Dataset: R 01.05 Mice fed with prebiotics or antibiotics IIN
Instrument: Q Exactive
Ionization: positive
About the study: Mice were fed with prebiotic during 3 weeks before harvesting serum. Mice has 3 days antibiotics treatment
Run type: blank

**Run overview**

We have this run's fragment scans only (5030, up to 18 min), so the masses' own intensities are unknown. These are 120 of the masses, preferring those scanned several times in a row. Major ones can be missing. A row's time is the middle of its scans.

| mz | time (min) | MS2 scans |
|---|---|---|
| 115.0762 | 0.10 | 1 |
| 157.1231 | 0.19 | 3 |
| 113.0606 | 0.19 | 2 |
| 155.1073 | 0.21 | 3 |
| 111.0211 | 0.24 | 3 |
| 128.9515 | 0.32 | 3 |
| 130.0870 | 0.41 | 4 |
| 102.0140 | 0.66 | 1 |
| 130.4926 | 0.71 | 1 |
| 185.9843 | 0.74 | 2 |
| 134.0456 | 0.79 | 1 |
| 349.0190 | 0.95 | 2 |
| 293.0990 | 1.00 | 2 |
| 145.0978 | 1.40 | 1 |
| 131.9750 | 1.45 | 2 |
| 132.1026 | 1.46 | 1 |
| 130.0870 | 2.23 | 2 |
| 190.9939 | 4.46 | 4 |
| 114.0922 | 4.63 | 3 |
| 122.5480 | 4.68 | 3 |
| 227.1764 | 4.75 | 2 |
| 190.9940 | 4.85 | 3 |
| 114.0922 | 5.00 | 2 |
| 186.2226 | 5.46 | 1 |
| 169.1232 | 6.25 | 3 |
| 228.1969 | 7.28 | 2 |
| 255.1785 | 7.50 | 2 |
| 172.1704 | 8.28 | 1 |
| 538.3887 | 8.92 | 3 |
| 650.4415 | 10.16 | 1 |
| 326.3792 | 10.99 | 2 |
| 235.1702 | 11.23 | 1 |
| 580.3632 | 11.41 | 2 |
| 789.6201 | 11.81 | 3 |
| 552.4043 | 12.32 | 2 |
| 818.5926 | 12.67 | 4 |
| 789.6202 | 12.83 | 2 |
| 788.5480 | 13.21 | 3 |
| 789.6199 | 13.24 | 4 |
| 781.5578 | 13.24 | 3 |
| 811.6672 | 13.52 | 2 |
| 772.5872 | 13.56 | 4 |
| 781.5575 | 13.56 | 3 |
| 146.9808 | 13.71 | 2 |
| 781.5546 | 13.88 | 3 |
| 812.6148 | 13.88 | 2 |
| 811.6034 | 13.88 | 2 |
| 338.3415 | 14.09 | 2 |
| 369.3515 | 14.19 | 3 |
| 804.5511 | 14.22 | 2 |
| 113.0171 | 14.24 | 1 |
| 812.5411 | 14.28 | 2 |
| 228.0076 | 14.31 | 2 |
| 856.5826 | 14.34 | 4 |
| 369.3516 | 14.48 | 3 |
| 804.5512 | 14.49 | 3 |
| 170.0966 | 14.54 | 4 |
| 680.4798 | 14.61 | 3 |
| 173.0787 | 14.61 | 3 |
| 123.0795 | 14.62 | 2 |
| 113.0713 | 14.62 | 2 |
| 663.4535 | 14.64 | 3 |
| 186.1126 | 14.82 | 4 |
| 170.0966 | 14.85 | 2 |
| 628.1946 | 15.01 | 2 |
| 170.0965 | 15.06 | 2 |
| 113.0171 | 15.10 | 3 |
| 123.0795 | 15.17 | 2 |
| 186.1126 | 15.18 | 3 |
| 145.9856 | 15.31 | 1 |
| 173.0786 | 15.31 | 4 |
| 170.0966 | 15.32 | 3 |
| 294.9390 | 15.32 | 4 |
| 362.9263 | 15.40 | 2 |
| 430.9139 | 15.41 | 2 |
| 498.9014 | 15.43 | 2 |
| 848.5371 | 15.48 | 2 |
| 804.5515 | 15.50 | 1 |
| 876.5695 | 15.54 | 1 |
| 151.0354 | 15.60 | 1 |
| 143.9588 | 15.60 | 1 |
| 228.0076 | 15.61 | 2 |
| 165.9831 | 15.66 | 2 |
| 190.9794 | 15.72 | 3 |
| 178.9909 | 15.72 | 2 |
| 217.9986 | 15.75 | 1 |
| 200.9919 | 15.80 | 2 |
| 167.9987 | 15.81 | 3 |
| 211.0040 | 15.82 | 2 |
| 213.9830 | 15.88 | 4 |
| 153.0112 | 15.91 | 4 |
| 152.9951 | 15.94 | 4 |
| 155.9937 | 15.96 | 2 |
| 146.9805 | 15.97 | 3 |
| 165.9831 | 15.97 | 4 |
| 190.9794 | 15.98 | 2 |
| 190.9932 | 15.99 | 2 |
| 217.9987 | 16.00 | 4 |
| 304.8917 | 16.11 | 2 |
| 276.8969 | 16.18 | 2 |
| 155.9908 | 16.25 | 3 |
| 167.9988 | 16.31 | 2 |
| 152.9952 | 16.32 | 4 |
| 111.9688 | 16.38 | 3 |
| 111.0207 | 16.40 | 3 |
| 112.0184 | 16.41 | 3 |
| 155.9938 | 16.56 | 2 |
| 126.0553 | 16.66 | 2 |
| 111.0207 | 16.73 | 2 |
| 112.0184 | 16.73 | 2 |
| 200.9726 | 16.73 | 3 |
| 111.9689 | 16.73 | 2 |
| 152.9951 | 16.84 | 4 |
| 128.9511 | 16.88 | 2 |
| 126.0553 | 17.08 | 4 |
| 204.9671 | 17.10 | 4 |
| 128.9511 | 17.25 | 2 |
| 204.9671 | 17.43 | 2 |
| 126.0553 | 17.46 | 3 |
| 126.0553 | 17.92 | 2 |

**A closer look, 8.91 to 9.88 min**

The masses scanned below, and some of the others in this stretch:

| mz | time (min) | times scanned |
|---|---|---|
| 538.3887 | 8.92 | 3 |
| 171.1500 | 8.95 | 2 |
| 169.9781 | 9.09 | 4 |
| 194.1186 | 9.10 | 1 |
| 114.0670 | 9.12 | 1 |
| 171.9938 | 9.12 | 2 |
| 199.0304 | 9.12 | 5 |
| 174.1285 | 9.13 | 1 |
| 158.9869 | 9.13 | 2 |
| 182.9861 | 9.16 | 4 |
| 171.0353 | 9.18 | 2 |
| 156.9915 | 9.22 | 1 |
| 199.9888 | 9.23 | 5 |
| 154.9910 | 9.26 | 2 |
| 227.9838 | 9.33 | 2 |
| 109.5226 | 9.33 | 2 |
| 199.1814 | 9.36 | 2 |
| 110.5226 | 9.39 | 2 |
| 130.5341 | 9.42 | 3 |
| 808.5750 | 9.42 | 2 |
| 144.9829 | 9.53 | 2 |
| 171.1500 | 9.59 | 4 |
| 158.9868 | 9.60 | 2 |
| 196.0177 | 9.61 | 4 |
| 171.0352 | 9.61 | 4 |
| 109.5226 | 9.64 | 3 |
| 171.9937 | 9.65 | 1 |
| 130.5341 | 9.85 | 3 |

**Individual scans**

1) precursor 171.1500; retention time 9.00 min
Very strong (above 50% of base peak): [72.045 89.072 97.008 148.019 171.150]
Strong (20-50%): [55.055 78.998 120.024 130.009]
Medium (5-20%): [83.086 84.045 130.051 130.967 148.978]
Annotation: Ion C9H19N2O+, likely [M+H]+ of C9H18N2O; structure open.

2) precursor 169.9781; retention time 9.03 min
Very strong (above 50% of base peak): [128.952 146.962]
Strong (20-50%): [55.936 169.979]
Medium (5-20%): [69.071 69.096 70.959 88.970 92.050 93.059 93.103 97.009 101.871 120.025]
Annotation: Reads as inorganic or metal-containing ion. Confidence 0.80.

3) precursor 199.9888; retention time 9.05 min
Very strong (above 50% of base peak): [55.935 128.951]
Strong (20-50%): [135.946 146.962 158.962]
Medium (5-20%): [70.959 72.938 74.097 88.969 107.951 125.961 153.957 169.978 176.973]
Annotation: Reads as inorganic or metal-containing ion. Confidence 0.80.

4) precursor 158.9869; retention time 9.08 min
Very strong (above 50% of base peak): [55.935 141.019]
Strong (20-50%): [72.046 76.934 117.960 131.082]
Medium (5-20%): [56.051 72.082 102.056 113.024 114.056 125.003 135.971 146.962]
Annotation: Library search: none. No confident formula.

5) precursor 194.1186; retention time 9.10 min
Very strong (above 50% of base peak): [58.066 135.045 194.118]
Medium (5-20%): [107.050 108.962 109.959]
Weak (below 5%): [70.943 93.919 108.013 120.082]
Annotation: [M]+ of C11H16NO2; best candidate, uncertain: (4-carboxyphenyl)methyl-trimethylazanium, C[N+](C)(C)Cc1ccc(C(=O)O)cc1. Confidence 0.56.
Fragment ions: 194.118: precursor | 135.045: C8H7O2+ loss of C3H9N | 120.082: C8H10N+ loss of C3H6O2 | 107.050: C7H7O+ loss of C4H9NO | 58.066: C3H8N+
Candidates for C11H16NO2 [M]+, with the chance of each: (4-carboxyphenyl)methyl-trimethylazanium, C[N+](C)(C)Cc1ccc(C(=O)O)cc1 56% | (3-carboxyphenyl)methyl-trimethylazanium, C[N+](C)(C)Cc1cccc(C(=O)O)c1 6% | none of these 38%

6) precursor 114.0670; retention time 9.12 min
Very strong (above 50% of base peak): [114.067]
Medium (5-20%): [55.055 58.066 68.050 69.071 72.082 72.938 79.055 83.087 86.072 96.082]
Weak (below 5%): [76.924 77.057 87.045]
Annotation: Ion formula C4H8N3O+; adduct and structure open.

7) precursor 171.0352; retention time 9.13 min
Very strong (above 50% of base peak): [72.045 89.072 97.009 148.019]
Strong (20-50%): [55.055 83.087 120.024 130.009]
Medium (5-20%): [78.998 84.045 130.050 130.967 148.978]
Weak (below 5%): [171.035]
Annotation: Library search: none. No confident formula.

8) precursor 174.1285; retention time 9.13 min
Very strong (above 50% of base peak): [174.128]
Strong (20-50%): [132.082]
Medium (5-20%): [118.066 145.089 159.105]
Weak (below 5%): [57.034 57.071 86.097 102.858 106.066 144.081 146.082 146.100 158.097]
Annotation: Likely 2,2,4-Trimethyl-1,2-dihydroquinoline, CC1=CC(C)(C)Nc2ccccc21 (C12H15N, [M+H]+). Confidence 0.81.
Fragment ions: 174.128: precursor | 159.105: C11H13N+• | 158.097: C11H12N+ loss of CH4 | 145.089: C10H11N+• | 132.082: C9H10N+ loss of C3H6 | 118.066: C8H8N+ loss of C4H8 | 106.066: C7H8N+ loss of C5H8 | 86.097: C5H12N+ loss of C7H4 | 57.071: C4H9+
Candidates for C12H15N [M+H]+, with the chance of each: 2,2,4-Trimethyl-1,2-dihydroquinoline, CC1=CC(C)(C)Nc2ccccc21 81% | none of these 19%

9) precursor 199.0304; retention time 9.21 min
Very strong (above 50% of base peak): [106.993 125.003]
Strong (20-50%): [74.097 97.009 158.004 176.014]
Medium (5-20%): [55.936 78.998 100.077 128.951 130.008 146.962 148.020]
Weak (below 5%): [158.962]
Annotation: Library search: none. No confident formula.

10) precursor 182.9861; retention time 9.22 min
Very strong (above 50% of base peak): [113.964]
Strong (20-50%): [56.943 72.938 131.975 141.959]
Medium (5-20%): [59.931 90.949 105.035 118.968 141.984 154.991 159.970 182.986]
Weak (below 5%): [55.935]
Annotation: Reads as inorganic or metal-containing ion. Confidence 0.80.

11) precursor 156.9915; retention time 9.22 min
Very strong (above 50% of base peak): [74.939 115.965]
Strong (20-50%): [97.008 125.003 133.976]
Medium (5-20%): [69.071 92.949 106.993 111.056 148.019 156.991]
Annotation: Reads as inorganic or metal-containing ion. A better scan would help confirm this. Confidence 0.68.

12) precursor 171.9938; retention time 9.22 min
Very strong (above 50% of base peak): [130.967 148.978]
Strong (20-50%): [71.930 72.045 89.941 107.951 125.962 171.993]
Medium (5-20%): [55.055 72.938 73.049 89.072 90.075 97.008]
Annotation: Reads as inorganic or metal-containing ion. Confidence 0.80.

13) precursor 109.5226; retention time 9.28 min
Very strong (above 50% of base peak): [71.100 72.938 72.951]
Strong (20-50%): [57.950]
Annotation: Reads as inorganic or metal-containing ion. Confidence 0.65.

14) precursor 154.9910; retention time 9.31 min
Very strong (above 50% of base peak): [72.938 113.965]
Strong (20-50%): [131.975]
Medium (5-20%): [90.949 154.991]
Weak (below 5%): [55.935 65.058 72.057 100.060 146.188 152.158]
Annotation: Reads as inorganic or metal-containing ion. Confidence 0.80.

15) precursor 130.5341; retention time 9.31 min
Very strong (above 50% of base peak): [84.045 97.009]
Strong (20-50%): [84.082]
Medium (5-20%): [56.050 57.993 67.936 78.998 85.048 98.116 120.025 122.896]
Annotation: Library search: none. No confident formula.

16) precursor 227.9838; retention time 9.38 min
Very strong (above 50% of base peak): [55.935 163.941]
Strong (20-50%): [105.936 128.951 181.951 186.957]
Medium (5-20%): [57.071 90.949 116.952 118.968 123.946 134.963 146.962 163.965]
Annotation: Reads as inorganic or metal-containing ion. Confidence 0.80.

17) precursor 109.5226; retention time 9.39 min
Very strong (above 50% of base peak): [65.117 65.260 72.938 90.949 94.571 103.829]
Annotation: Reads as inorganic or metal-containing ion. A better scan would help confirm this. Confidence 0.74.

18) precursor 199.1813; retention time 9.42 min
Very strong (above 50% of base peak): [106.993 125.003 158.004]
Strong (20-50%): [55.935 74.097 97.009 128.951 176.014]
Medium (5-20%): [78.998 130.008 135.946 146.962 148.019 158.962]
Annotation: Tentative composition C11H23N2O+. Much of the strong signal is not assigned to this ion.

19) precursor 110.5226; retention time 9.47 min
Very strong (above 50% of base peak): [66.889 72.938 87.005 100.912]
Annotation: Reads as inorganic or metal-containing ion. Confidence 0.65.

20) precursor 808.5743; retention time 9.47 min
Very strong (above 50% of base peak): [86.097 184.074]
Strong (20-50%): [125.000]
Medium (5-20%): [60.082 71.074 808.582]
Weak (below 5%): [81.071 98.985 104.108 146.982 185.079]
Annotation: Tentatively CCCCCCCCCCCCCCCC(=O)OCC(COP(=O)([O-])OCC[N+](C)(C)C)OC(=O)CCCCCCCC1OOC(CCCCCCCC)O1 or a related isomer (C42H82NO11P, [M+H]+). Confidence 0.53.
Fragment ions: 808.582: precursor | 184.074: C5H15NO4P+ | 125.000: C2H6O4P+ | 86.097: C5H12N+ | 60.082: C3H10N+
Candidates for C42H82NO11P [M+H]+, with the chance of each: CCCCCCCCCCCCCCCC(=O)OCC(COP(=O)([O-])OCC[N+](C)(C)C)OC(=O)CCCCCCCC1OOC(CCCCCCCC)O1 33% | none of these 67%

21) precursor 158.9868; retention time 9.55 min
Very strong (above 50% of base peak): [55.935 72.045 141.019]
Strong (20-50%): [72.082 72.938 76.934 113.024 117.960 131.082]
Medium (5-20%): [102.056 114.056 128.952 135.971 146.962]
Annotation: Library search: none. No confident formula.

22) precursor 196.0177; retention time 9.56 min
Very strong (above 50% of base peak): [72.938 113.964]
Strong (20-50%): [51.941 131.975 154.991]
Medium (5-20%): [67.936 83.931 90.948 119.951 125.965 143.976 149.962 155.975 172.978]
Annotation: Reads as inorganic or metal-containing ion. Confidence 0.80.

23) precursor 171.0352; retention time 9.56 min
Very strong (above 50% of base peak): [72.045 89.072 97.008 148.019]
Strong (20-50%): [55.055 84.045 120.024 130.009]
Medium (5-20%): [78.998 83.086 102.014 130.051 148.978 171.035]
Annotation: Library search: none. No confident formula.

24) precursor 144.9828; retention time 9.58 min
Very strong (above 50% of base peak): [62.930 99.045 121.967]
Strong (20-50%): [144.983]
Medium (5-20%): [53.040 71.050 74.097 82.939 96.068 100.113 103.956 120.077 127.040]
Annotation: Reads as inorganic or metal-containing ion. A better scan would help confirm this. Confidence 0.78.

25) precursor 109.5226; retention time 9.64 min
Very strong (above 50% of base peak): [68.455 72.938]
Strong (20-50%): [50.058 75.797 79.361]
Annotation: Reads as inorganic or metal-containing ion. A better scan would help confirm this. Confidence 0.78.

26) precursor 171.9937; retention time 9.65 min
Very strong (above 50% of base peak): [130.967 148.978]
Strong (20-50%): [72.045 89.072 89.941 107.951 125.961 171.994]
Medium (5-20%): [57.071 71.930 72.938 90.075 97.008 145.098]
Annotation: Reads as inorganic or metal-containing ion. Confidence 0.80.

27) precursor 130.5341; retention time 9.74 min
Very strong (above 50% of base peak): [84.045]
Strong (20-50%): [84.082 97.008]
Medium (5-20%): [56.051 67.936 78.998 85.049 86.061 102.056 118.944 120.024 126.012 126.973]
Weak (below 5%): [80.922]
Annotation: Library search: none. No confident formula.

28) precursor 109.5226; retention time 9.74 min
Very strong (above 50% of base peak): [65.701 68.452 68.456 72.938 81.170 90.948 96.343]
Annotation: Reads as inorganic or metal-containing ion. A better scan would help confirm this. Confidence 0.78.

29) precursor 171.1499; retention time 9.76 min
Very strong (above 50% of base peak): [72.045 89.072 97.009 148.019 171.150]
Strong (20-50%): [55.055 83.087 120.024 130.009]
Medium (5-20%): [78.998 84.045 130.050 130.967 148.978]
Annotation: Ion C9H19N2O+, likely [M+H]+ of C9H18N2O; structure open. Confidence 0.79.
Fragment ions: 171.150: precursor | 89.072: C3H9N2O+ loss of C6H10 | 84.045: C4H6NO+ loss of C5H13N | 83.087: C6H11+ loss of C3H8N2O | 72.045: C3H6NO+ loss of C6H13N | 55.055: C4H7+
Candidates for C9H18N2O [M+H]+, with the chance of each: 3-Cyclohexyl-1,1-dimethylurea, CN(C)C(=O)NC1CCCCC1 43% | none of these 57%

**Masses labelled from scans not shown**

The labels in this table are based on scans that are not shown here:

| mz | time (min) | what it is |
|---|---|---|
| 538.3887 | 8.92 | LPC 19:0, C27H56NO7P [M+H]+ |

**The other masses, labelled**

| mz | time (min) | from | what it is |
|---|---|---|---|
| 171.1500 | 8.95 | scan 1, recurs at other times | probably C9H18N2O [M+H]+ (perhaps background, or a peak's tail) |
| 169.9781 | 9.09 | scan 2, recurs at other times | probably an inorganic or metal-containing ion (perhaps background, or a peak's tail) |
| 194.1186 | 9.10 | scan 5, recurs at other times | tentatively (4-carboxyphenyl)methyl-trimethylazanium, C11H16NO2 [M]+, usually a lab contaminant (perhaps background, or a peak's tail) |
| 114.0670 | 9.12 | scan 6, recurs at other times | probably C4H8N3O+ (perhaps background, or a peak's tail) |
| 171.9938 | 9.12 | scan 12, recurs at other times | probably an inorganic or metal-containing ion (perhaps background, or a peak's tail) |
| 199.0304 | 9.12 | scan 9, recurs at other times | unknown (perhaps background, or a peak's tail) |
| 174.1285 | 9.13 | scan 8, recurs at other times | likely 2,2,4-Trimethyl-1,2-dihydroquinoline, C12H15N [M+H]+, usually a lab contaminant (perhaps background, or a peak's tail) |
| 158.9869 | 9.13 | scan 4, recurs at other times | unknown (perhaps background, or a peak's tail) |
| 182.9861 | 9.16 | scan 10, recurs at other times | probably an inorganic or metal-containing ion (perhaps background, or a peak's tail) |
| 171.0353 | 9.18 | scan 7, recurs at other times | unknown (perhaps background, or a peak's tail) |
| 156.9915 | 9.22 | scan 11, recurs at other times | probably an inorganic or metal-containing ion (perhaps background, or a peak's tail) |
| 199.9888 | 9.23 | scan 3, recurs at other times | probably an inorganic or metal-containing ion (perhaps background, or a peak's tail) |
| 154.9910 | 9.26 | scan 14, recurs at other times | probably an inorganic or metal-containing ion (perhaps background, or a peak's tail) |
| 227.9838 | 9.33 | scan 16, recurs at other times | probably an inorganic or metal-containing ion (perhaps background, or a peak's tail) |
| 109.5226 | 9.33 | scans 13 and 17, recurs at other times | probably an inorganic or metal-containing ion (perhaps background, or a peak's tail) |
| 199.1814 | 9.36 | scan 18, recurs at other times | tentatively C11H23N2O+ (the spectrum may be mixed) (perhaps background, or a peak's tail) |
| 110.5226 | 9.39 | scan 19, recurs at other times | probably an inorganic or metal-containing ion (perhaps background, or a peak's tail) |
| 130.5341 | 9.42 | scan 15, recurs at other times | unknown (perhaps background, or a peak's tail) |
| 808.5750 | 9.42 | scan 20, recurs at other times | tentatively CCCCCCCCCCCCCCCC(=O)OCC(COP(=O)([O-])OCC[N+](C)(C)C)OC(=O)CCCCCCCC1OOC(CCCCCCCC)O1 or an isomer, C42H82NO11P [M+H]+ (perhaps background, or a peak's tail) |
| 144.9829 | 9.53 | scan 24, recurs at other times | probably an inorganic or metal-containing ion (perhaps background, or a peak's tail) |
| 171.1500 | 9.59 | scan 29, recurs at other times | probably C9H18N2O [M+H]+ (perhaps background, or a peak's tail) |
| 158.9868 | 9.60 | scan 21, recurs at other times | unknown (perhaps background, or a peak's tail) |
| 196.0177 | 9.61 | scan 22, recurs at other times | probably an inorganic or metal-containing ion (perhaps background, or a peak's tail) |
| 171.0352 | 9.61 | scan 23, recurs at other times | unknown (perhaps background, or a peak's tail) |
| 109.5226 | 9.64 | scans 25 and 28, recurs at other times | probably an inorganic or metal-containing ion (perhaps background, or a peak's tail) |
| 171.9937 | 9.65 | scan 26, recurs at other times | probably an inorganic or metal-containing ion (perhaps background, or a peak's tail) |
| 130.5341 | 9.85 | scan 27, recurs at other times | unknown (perhaps background, or a peak's tail) |